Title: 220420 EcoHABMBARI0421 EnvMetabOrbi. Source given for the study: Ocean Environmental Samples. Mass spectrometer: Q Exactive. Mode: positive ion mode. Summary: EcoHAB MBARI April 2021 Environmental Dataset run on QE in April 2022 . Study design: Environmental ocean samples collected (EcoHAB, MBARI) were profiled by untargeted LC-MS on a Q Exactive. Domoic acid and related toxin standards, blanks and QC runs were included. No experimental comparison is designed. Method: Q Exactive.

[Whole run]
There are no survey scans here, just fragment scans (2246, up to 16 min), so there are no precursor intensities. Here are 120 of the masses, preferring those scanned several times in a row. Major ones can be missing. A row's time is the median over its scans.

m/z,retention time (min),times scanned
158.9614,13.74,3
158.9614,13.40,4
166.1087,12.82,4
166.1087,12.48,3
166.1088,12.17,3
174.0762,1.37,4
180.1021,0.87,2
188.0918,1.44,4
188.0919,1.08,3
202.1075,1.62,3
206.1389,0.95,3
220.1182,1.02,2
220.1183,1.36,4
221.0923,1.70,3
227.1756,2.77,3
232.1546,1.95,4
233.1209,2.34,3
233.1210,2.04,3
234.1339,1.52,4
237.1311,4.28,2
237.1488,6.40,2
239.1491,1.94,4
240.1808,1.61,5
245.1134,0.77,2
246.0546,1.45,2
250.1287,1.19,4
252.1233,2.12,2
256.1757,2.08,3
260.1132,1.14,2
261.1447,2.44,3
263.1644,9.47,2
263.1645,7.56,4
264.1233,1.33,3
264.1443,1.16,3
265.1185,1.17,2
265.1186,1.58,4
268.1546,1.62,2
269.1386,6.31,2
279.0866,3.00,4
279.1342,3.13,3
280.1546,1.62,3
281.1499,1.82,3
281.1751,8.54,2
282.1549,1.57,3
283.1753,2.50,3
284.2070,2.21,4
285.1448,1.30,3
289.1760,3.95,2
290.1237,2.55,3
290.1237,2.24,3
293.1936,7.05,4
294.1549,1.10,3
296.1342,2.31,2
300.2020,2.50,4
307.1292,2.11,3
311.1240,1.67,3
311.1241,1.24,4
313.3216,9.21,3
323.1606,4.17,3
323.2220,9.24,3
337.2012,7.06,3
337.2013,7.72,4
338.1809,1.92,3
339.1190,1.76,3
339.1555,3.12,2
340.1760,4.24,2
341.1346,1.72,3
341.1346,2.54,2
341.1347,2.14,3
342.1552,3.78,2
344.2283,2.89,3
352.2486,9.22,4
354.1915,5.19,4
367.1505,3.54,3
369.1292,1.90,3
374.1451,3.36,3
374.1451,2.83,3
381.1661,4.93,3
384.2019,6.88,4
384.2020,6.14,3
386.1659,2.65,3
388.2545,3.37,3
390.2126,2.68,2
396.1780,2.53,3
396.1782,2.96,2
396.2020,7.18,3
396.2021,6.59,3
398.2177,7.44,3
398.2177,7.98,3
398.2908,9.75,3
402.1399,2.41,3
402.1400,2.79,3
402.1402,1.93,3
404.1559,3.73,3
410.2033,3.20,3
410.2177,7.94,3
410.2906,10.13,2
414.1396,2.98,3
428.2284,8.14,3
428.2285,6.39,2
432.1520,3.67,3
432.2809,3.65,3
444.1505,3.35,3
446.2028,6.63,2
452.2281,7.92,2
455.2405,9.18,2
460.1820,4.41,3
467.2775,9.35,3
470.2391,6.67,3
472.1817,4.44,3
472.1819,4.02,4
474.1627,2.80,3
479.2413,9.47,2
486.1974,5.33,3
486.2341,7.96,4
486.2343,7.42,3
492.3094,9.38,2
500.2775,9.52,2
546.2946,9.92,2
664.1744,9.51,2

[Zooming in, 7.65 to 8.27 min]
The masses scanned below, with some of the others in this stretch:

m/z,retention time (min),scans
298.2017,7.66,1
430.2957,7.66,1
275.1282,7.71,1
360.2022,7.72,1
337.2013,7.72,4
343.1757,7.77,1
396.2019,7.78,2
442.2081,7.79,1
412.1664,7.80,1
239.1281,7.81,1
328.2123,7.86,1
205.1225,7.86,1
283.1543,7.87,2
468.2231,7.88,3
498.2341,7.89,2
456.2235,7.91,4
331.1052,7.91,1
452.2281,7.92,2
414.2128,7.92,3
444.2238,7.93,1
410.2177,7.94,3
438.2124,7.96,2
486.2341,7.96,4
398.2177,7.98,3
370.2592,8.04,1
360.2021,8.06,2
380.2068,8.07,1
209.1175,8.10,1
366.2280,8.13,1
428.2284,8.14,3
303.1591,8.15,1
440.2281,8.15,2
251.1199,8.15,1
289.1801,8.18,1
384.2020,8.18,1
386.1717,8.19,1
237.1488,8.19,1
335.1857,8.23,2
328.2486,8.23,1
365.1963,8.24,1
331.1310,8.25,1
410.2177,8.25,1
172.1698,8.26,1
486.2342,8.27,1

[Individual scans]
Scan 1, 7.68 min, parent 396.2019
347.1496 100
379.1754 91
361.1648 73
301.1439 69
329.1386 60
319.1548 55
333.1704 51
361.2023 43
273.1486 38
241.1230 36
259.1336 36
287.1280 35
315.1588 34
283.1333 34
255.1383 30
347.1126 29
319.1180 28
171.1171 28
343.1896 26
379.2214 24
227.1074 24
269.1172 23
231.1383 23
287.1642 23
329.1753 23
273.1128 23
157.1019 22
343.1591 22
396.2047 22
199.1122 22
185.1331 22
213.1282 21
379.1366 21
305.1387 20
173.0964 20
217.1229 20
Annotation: Likely formula C20H26O7 ([M+NH4]+, ion C20H30NO7+).
Assigned peaks: 157.1019 C12H13+ | 171.1171 C13H15+ | 173.0964 C12H13O+ | 185.1331 C14H17+ | 199.1122 C14H15O+ | 213.1282 C15H17O+ | 217.1229 C14H17O2+ | 231.1383 C15H19O2+ | 255.1383 C17H19O2+ | 259.1336 C16H19O3+ | 269.1172 C17H17O3+ | 273.1486 C17H21O3+ | 283.1333 C18H19O3+ | 287.1280 C17H19O4+ | 287.1642 C18H23O3+ | 301.1439 C18H21O4+ | 305.1387 C17H21O5+ (C3H9NO2 lost) | 315.1588 C19H23O4+ | 319.1180 C17H19O6+ | 319.1548 C18H23O5+ (C2H7NO2 lost) | 329.1386 C19H21O5+ | 333.1704 C19H25O5+ (CH5NO2 lost) | 347.1496 C19H23O6+ | 361.1648 C20H25O6+ (H2O + NH3 lost) | 379.1754 C20H27O7+ (NH3 lost) | 396.2047 precursor

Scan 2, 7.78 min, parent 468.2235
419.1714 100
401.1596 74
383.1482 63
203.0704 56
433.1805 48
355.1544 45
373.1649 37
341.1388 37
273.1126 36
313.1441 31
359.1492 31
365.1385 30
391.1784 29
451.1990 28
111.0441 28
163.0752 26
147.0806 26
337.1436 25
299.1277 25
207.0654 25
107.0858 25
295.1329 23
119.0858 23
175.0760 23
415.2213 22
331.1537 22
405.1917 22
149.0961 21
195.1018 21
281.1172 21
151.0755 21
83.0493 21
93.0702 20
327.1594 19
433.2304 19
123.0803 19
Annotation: Ion formula C23H34NO9+; adduct and structure open.
Assigned peaks: 83.0493 C5H7O+ | 93.0702 C7H9+ | 107.0858 C8H11+ | 111.0441 C6H7O2+ | 119.0858 C9H11+ | 123.0803 C8H11O+ | 147.0806 C10H11O+ | 149.0961 C10H13O+ | 151.0755 C9H11O2+ | 163.0752 C10H11O2+ | 175.0760 C11H11O2+ | 195.1018 C11H15O3+ | 203.0704 C12H11O3+ | 207.0654 C11H11O4+ | 273.1126 C16H17O4+ | 327.1594 C20H23O4+ | 331.1537 C19H23O5+ | 337.1436 C21H21O4+ | 341.1388 C20H21O5+ | 355.1544 C21H23O5+ | 359.1492 C20H23O6+ | 365.1385 C22H21O5+ | 373.1649 C21H25O6+ | 401.1596 C22H25O7+ | 405.1917 C22H29O7+ (CH5NO2 lost) | 415.2213 C20H33NO8+• | 419.1714 C22H27O8+

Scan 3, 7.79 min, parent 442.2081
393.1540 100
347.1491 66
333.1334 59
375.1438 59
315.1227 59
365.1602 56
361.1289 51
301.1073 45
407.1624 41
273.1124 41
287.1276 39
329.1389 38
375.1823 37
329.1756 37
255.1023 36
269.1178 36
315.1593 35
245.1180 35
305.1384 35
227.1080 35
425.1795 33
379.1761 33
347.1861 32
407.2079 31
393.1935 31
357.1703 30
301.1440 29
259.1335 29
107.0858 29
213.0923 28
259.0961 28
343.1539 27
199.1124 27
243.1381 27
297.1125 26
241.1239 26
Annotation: Likely formula C21H28O9 ([M+NH4]+, ion C21H32NO9+).
Assigned peaks: 107.0858 C8H11+ | 199.1124 C14H15O+ | 243.1381 C16H19O2+ | 245.1180 C15H17O3+ | 259.1335 C16H19O3+ | 297.1125 C18H17O4+ | 301.1440 C18H21O4+ | 305.1384 C17H21O5+ | 315.1227 C18H19O5+ | 315.1593 C19H23O4+ | 329.1389 C19H21O5+ | 329.1756 C20H25O4+ | 333.1334 C18H21O6+ | 343.1539 C20H23O5+ | 347.1491 C19H23O6+ | 347.1861 C20H27O5+ (CH5NO4 lost) | 361.1289 C19H21O7+ | 365.1602 C19H25O7+ (C2H7NO2 lost) | 375.1438 C20H23O7+ | 379.1761 C20H27O7+ (CH5NO2 lost) | 393.1540 C20H25O8+

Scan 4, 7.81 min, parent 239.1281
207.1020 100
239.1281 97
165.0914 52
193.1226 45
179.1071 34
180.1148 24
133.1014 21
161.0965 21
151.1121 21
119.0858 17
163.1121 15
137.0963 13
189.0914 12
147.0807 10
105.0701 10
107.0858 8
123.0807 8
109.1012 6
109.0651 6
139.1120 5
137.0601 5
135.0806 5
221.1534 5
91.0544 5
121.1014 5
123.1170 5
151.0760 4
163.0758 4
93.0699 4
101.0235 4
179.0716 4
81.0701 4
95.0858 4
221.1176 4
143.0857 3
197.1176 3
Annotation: Likely formula C13H18O4 ([M+H]+, ion C13H19O4+).
Assigned peaks: 91.0544 C7H7+ | 93.0699 C7H9+ | 101.0235 C4H5O3+ | 105.0701 C8H9+ | 107.0858 C8H11+ | 109.0651 C7H9O+ | 109.1012 C8H13+ | 119.0858 C9H11+ | 121.1014 C9H13+ | 123.0807 C8H11O+ | 123.1170 C9H15+ | 133.1014 C10H13+ | 135.0806 C9H11O+ | 137.0601 C8H9O2+ | 137.0963 C9H13O+ | 139.1120 C9H15O+ | 147.0807 C10H11O+ (C3H8O3 lost) | 151.0760 C9H11O2+ (C4H8O2 lost) | 151.1121 C10H15O+ (C3H4O3 lost) | 161.0965 C11H13O+ (C2H6O3 lost) | 163.0758 C10H11O2+ (C3H8O2 lost) | 163.1121 C11H15O+ (C2H4O3 lost) | 165.0914 C10H13O2+ (C3H6O2 lost) | 179.1071 C11H15O2+ (C2H4O2 lost) | 180.1148 C11H16O2+• | 189.0914 C12H13O2+ | 193.1226 C12H17O2+ (CH2O2 lost) | 207.1020 C12H15O3+ (CH4O lost) | 239.1281 precursor

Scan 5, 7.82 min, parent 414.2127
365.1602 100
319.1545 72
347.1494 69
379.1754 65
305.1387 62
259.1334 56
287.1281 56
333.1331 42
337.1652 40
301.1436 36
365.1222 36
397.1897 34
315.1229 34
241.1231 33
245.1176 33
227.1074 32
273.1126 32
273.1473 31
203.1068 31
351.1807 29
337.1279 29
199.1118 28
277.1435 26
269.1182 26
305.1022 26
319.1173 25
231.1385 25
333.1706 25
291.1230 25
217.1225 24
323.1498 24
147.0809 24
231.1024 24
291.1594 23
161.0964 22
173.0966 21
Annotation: Likely formula C20H28O8 ([M+NH4]+, ion C20H32NO8+).
Assigned peaks: 147.0809 C10H11O+ | 161.0964 C11H13O+ | 173.0966 C12H13O+ | 199.1118 C14H15O+ | 203.1068 C13H15O2+ | 217.1225 C14H17O2+ | 227.1074 C15H15O2+ | 231.1385 C15H19O2+ | 269.1182 C17H17O3+ | 277.1435 C16H21O4+ | 287.1281 C17H19O4+ | 291.1594 C17H23O4+ | 301.1436 C18H21O4+ | 305.1387 C17H21O5+ | 315.1229 C18H19O5+ | 319.1173 C17H19O6+ | 319.1545 C18H23O5+ | 323.1498 C17H23O6+ (C3H9NO2 lost) | 333.1331 C18H21O6+ | 333.1706 C19H25O5+ | 337.1279 C17H21O7+ | 337.1652 C18H25O6+ (C2H7NO2 lost) | 347.1494 C19H23O6+ | 351.1807 C19H27O6+ (CH5NO2 lost) | 365.1602 C19H25O7+ | 379.1754 C20H27O7+ (H2O + NH3 lost)

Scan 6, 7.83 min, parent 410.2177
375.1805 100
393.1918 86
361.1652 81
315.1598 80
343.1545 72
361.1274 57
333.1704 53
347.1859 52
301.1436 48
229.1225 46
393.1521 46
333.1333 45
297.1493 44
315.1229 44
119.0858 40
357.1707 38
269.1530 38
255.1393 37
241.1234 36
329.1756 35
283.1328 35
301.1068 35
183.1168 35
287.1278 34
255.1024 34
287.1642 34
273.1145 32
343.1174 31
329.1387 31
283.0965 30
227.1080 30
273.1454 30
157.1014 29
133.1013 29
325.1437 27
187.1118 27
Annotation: Likely formula C21H28O7 ([M+NH4]+, ion C21H32NO7+).
Assigned peaks: 119.0858 C9H11+ | 133.1013 C10H13+ | 157.1014 C12H13+ | 183.1168 C14H15+ | 187.1118 C13H15O+ | 229.1225 C15H17O2+ | 269.1530 C18H21O2+ | 283.1328 C18H19O3+ | 287.1642 C18H23O3+ | 297.1493 C19H21O3+ | 301.1436 C18H21O4+ | 315.1229 C18H19O5+ | 315.1598 C19H23O4+ | 325.1437 C20H21O4+ | 329.1387 C19H21O5+ | 329.1756 C20H25O4+ | 333.1333 C18H21O6+ | 333.1704 C19H25O5+ (C2H7NO2 lost) | 343.1545 C20H23O5+ | 347.1859 C20H27O5+ (CH5NO2 lost) | 357.1707 C21H25O5+ (2 H2O + NH3 lost) | 361.1652 C20H25O6+ | 375.1805 C21H27O6+ (H2O + NH3 lost) | 393.1918 C21H29O7+ (NH3 lost)

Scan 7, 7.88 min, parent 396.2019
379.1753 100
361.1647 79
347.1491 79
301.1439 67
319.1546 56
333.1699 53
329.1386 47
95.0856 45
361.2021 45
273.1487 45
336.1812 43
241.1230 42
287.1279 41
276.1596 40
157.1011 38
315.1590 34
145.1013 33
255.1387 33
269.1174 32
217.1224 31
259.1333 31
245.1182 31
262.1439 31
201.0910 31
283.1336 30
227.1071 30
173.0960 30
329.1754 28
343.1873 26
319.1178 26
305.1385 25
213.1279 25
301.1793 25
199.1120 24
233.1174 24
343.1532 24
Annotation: Ion formula C20H30NO7+; adduct and structure open.
Assigned peaks: 95.0856 C7H11+ | 145.1013 C11H13+ | 157.1011 C12H13+ | 173.0960 C12H13O+ | 199.1120 C14H15O+ | 201.0910 C13H13O2+ | 213.1279 C15H17O+ | 217.1224 C14H17O2+ | 233.1174 C14H17O3+ | 245.1182 C15H17O3+ | 255.1387 C17H19O2+ | 259.1333 C16H19O3+ | 262.1439 C15H20NO3+ | 269.1174 C17H17O3+ | 273.1487 C17H21O3+ | 276.1596 C16H22NO3+ | 283.1336 C18H19O3+ | 287.1279 C17H19O4+ | 301.1439 C18H21O4+ | 301.1793 C19H25O3+ (CH5NO4 lost) | 305.1385 C17H21O5+ (C3H9NO2 lost) | 315.1590 C19H23O4+ | 319.1178 C17H19O6+ | 319.1546 C18H23O5+ (C2H7NO2 lost) | 329.1386 C19H21O5+ | 333.1699 C19H25O5+ (CH5NO2 lost) | 336.1812 C18H26NO5+ (C2H4O2 lost) | 347.1491 C19H23O6+ | 361.1647 C20H25O6+ (H2O + NH3 lost) | 379.1753 C20H27O7+ (NH3 lost)

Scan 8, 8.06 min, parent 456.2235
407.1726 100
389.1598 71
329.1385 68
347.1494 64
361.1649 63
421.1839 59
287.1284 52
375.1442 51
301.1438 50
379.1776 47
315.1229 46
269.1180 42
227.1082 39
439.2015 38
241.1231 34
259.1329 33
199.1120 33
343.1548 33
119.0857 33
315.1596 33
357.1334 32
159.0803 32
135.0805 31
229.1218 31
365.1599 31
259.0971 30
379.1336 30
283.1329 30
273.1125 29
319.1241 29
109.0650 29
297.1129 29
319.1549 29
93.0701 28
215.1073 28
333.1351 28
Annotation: Likely formula C22H30O9 ([M+NH4]+, ion C22H34NO9+).
Assigned peaks: 93.0701 C7H9+ | 109.0650 C7H9O+ | 119.0857 C9H11+ | 135.0805 C9H11O+ | 159.0803 C11H11O+ | 199.1120 C14H15O+ | 215.1073 C14H15O2+ | 229.1218 C15H17O2+ | 241.1231 C16H17O2+ | 259.1329 C16H19O3+ | 315.1596 C19H23O4+ | 319.1549 C18H23O5+ | 329.1385 C19H21O5+ | 343.1548 C20H23O5+ | 347.1494 C19H23O6+ | 357.1334 C20H21O6+ | 361.1649 C20H25O6+ | 365.1599 C19H25O7+ (C3H9NO2 lost) | 375.1442 C20H23O7+ | 389.1598 C21H25O7+

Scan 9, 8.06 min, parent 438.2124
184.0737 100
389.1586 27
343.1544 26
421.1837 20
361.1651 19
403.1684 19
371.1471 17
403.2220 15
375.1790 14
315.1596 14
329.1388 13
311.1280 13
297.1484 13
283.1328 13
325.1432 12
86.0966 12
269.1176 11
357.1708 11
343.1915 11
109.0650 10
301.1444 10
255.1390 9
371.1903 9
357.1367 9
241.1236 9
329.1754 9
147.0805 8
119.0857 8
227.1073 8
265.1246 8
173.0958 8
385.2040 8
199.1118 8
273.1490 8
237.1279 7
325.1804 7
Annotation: Tentative formulas, best first: C22H32NO8+ 0.55. Under C22H32NO8+: assigned product ions: 361.1651 C20H25O6+, 357.1708 C21H25O5+, 343.1915 C21H27O4+, 343.1544 C20H23O5+, 329.1754 C20H25O4+, 329.1388 C19H21O5+, 325.1804 C21H25O3+, 325.1432 C20H21O4+, 315.1596 C19H23O4+, 311.1280 C19H19O4+, 301.1444 C18H21O4+, 297.1484 C19H21O3+, 273.1490 C17H21O3+, 255.1390 C17H19O2+, 241.1236 C16H17O2+, 237.1279 C17H17O+, 227.1073 C15H15O2+, 199.1118 C14H15O+, 173.0958 C12H13O+, 147.0805 C10H11O+, 119.0857 C9H11+, 109.0650 C7H9O+.

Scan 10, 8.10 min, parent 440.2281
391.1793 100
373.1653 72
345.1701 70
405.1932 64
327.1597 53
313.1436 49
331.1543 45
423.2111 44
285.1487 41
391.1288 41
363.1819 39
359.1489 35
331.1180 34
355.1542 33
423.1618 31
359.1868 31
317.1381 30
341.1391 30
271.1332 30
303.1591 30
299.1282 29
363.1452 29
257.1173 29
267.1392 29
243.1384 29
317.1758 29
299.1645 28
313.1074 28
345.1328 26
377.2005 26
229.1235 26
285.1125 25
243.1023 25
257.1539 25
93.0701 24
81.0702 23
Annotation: Likely formula C22H30O8 ([M+NH4]+, ion C22H34NO8+).
Assigned peaks: 81.0702 C6H9+ | 93.0701 C7H9+ | 229.1235 C15H17O2+ | 243.1384 C16H19O2+ | 257.1539 C17H21O2+ | 299.1645 C19H23O3+ | 303.1591 C18H23O4+ | 313.1436 C19H21O4+ | 317.1758 C19H25O4+ | 327.1597 C20H23O4+ | 331.1543 C19H23O5+ | 341.1391 C20H21O5+ | 345.1328 C19H21O6+ | 345.1701 C20H25O5+ | 355.1542 C21H23O5+ | 359.1489 C20H23O6+ | 359.1868 C21H27O5+ | 363.1452 C19H23O7+ | 373.1653 C21H25O6+

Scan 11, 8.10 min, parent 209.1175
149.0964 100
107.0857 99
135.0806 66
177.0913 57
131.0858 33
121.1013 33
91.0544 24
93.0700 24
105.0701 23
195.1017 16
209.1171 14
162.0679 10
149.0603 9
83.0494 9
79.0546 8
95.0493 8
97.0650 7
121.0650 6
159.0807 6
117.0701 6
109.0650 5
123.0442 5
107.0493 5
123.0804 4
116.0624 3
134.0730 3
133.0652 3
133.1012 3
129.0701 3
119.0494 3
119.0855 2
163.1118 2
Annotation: Ion formula C12H17O3+; adduct and structure open.
Assigned peaks: 79.0546 C6H7+ | 83.0494 C5H7O+ | 91.0544 C7H7+ | 93.0700 C7H9+ | 95.0493 C6H7O+ | 97.0650 C6H9O+ | 105.0701 C8H9+ | 107.0493 C7H7O+ | 107.0857 C8H11+ | 109.0650 C7H9O+ | 117.0701 C9H9+ (C3H8O3 lost) | 121.0650 C8H9O+ (C4H8O2 lost) | 121.1013 C9H13+ (C3H4O3 lost) | 123.0442 C7H7O2+ (C5H10O lost) | 123.0804 C8H11O+ (C4H6O2 lost) | 131.0858 C10H11+ (C2H6O3 lost) | 135.0806 C9H11O+ (C3H6O2 lost) | 149.0603 C9H9O2+ (C3H8O lost) | 149.0964 C10H13O+ (C2H4O2 lost) | 159.0807 C11H11O+ | 177.0913 C11H13O2+ (CH4O lost) | 195.1017 C11H15O3+ (CH2 lost) | 209.1171 precursor

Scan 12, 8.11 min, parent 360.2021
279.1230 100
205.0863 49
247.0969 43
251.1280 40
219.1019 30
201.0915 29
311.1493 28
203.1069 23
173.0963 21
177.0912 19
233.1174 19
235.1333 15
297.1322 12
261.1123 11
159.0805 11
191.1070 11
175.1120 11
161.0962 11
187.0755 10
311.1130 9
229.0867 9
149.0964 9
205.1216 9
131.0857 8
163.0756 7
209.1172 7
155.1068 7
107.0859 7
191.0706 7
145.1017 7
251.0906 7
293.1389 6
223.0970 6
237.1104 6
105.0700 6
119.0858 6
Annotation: Likely calcium adduct ion: CaC12H33N4O4Na+.

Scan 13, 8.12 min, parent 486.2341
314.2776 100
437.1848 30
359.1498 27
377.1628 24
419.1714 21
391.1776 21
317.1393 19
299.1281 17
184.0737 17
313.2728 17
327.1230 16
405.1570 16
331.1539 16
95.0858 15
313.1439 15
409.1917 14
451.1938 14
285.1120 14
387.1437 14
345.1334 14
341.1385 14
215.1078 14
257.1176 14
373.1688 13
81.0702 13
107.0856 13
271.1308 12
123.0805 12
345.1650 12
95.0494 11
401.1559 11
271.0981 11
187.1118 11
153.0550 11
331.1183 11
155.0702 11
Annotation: Ion formula C23H36NO10+; adduct and structure open. This scan alone may not settle the call.

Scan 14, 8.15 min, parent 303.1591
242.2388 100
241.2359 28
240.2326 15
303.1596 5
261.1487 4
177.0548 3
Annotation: Ion formula C18H23O4+; adduct and structure open. This scan alone may not settle the call. Some main peaks are unassigned, so the spectrum may be mixed.

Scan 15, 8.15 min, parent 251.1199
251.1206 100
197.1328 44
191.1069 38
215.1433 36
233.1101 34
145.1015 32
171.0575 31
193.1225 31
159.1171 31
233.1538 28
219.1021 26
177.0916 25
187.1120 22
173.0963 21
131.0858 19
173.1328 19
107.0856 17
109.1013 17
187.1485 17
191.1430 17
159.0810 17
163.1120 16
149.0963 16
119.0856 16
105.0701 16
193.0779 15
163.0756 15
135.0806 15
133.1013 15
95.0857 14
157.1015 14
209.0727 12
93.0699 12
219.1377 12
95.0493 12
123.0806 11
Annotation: Mass differences fit H2O to 233.1101, HCl to 215.1433, C3H6 to 209.0727. Low-mass fragments fit 173.1328 C13H17+, 163.1120 C11H15O+, 159.1171 C12H15+, 157.1015 C12H13+, 149.0963 C10H13O+, 145.1015 C11H13+, 135.0806 C9H11O+, 133.1013 C10H13+, 131.0858 C10H11+, 123.0806 C8H11O+, 119.0856 C9H11+, 109.1013 C8H13+, 107.0856 C8H11+, 105.0701 C8H9+, 95.0857 C7H11+, 95.0493 C6H7O+, 93.0699 C7H9+.

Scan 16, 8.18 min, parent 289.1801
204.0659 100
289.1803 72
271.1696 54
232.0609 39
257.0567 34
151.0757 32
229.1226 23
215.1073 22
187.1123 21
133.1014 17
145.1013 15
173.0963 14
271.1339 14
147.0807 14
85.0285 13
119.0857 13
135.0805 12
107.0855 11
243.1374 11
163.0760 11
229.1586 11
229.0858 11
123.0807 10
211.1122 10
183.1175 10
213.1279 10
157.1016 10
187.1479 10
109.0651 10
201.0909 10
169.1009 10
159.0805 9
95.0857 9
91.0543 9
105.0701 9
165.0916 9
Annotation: Ion formula C18H25O3+; adduct and structure open.
Assigned peaks: 85.0285 C4H5O2+ | 91.0543 C7H7+ | 95.0857 C7H11+ | 105.0701 C8H9+ | 107.0855 C8H11+ | 109.0651 C7H9O+ | 119.0857 C9H11+ | 123.0807 C8H11O+ | 133.1014 C10H13+ | 135.0805 C9H11O+ | 145.1013 C11H13+ | 147.0807 C10H11O+ | 151.0757 C9H11O2+ | 157.1016 C12H13+ | 159.0805 C11H11O+ | 163.0760 C10H11O2+ | 165.0916 C10H13O2+ | 169.1009 C13H13+ | 173.0963 C12H13O+ | 183.1175 C14H15+ | 187.1123 C13H15O+ | 187.1479 C14H19+ | 201.0909 C13H13O2+ (C5H12O lost) | 211.1122 C15H15O+ | 213.1279 C15H17O+ (C3H8O2 lost) | 215.1073 C14H15O2+ (C4H10O lost) | 229.1226 C15H17O2+ (C3H8O lost) | 229.1586 C16H21O+ (C2H4O2 lost) | 243.1374 C16H19O2+ (C2H6O lost) | 271.1696 C18H23O2+ (H2O lost) | 289.1803 precursor

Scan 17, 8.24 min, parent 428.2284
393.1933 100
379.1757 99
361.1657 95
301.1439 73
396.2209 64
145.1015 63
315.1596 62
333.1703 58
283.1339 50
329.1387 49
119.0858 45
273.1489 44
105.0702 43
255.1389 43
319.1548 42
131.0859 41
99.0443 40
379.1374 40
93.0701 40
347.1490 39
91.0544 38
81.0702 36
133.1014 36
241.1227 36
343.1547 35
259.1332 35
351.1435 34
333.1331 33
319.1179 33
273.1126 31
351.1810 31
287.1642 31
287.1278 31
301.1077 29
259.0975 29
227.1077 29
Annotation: Likely formula C21H30O8 ([M+NH4]+, ion C21H34NO8+).
Assigned peaks: 81.0702 C6H9+ | 91.0544 C7H7+ | 93.0701 C7H9+ | 99.0443 C5H7O2+ | 105.0702 C8H9+ | 119.0858 C9H11+ | 131.0859 C10H11+ | 133.1014 C10H13+ | 145.1015 C11H13+ | 227.1077 C15H15O2+ | 283.1339 C18H19O3+ | 287.1642 C18H23O3+ | 301.1439 C18H21O4+ | 315.1596 C19H23O4+ | 319.1548 C18H23O5+ | 329.1387 C19H21O5+ | 333.1331 C18H21O6+ | 333.1703 C19H25O5+ | 343.1547 C20H23O5+ | 347.1490 C19H23O6+ | 351.1435 C18H23O7+ | 351.1810 C19H27O6+ (C2H7NO2 lost) | 361.1657 C20H25O6+ | 379.1757 C20H27O7+

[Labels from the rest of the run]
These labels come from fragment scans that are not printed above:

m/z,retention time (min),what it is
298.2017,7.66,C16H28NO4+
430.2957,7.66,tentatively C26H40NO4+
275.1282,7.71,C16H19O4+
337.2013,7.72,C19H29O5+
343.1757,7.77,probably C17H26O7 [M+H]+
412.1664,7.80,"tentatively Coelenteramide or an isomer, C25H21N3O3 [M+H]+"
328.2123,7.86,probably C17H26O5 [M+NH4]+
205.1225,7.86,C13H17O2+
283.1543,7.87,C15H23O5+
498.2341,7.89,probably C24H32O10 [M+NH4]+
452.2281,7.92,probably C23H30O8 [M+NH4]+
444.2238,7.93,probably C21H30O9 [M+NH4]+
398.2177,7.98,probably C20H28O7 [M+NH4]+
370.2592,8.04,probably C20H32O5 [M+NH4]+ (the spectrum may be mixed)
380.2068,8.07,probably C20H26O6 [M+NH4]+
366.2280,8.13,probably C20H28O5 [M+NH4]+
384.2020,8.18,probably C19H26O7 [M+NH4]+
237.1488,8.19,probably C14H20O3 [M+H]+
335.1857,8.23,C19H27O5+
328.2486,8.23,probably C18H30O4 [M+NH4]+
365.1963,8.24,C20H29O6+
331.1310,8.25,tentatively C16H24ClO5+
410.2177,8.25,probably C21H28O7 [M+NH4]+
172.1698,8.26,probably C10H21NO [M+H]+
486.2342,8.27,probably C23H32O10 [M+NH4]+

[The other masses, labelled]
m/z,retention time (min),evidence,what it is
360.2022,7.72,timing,probably [M+NH4]+ of the molecule that gives 343.1757 (C17H26O7)
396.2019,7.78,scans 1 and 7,probably C20H26O7 [M+NH4]+
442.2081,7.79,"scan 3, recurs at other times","probably C21H28O9 [M+NH4]+ (perhaps background, or a peak's tail)"
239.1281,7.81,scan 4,probably C13H18O4 [M+H]+
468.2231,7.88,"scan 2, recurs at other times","C23H34NO9+ (perhaps background, or a peak's tail)"
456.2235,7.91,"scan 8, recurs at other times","probably C22H30O9 [M+NH4]+ (perhaps background, or a peak's tail)"
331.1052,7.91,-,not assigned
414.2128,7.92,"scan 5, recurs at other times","probably C20H28O8 [M+NH4]+ (perhaps background, or a peak's tail)"
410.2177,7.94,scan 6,probably C21H28O7 [M+NH4]+
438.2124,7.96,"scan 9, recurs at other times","not assigned (perhaps background, or a peak's tail)"
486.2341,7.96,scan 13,probably C23H36NO10+
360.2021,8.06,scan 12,probably a calcium adduct ion
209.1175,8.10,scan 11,C12H17O3+
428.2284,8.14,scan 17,probably C21H30O8 [M+NH4]+
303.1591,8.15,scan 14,probably C18H23O4+ (the spectrum may be mixed)
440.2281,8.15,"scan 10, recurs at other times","probably C22H30O8 [M+NH4]+ (perhaps background, or a peak's tail)"
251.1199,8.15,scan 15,not assigned
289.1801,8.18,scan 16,C18H25O3+
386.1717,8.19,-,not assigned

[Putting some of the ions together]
- At 7.77 min, 2 masses probably come from one molecule, C17H26O7: 343.1757 [M+H]+ and 360.2022 [M+NH4]+.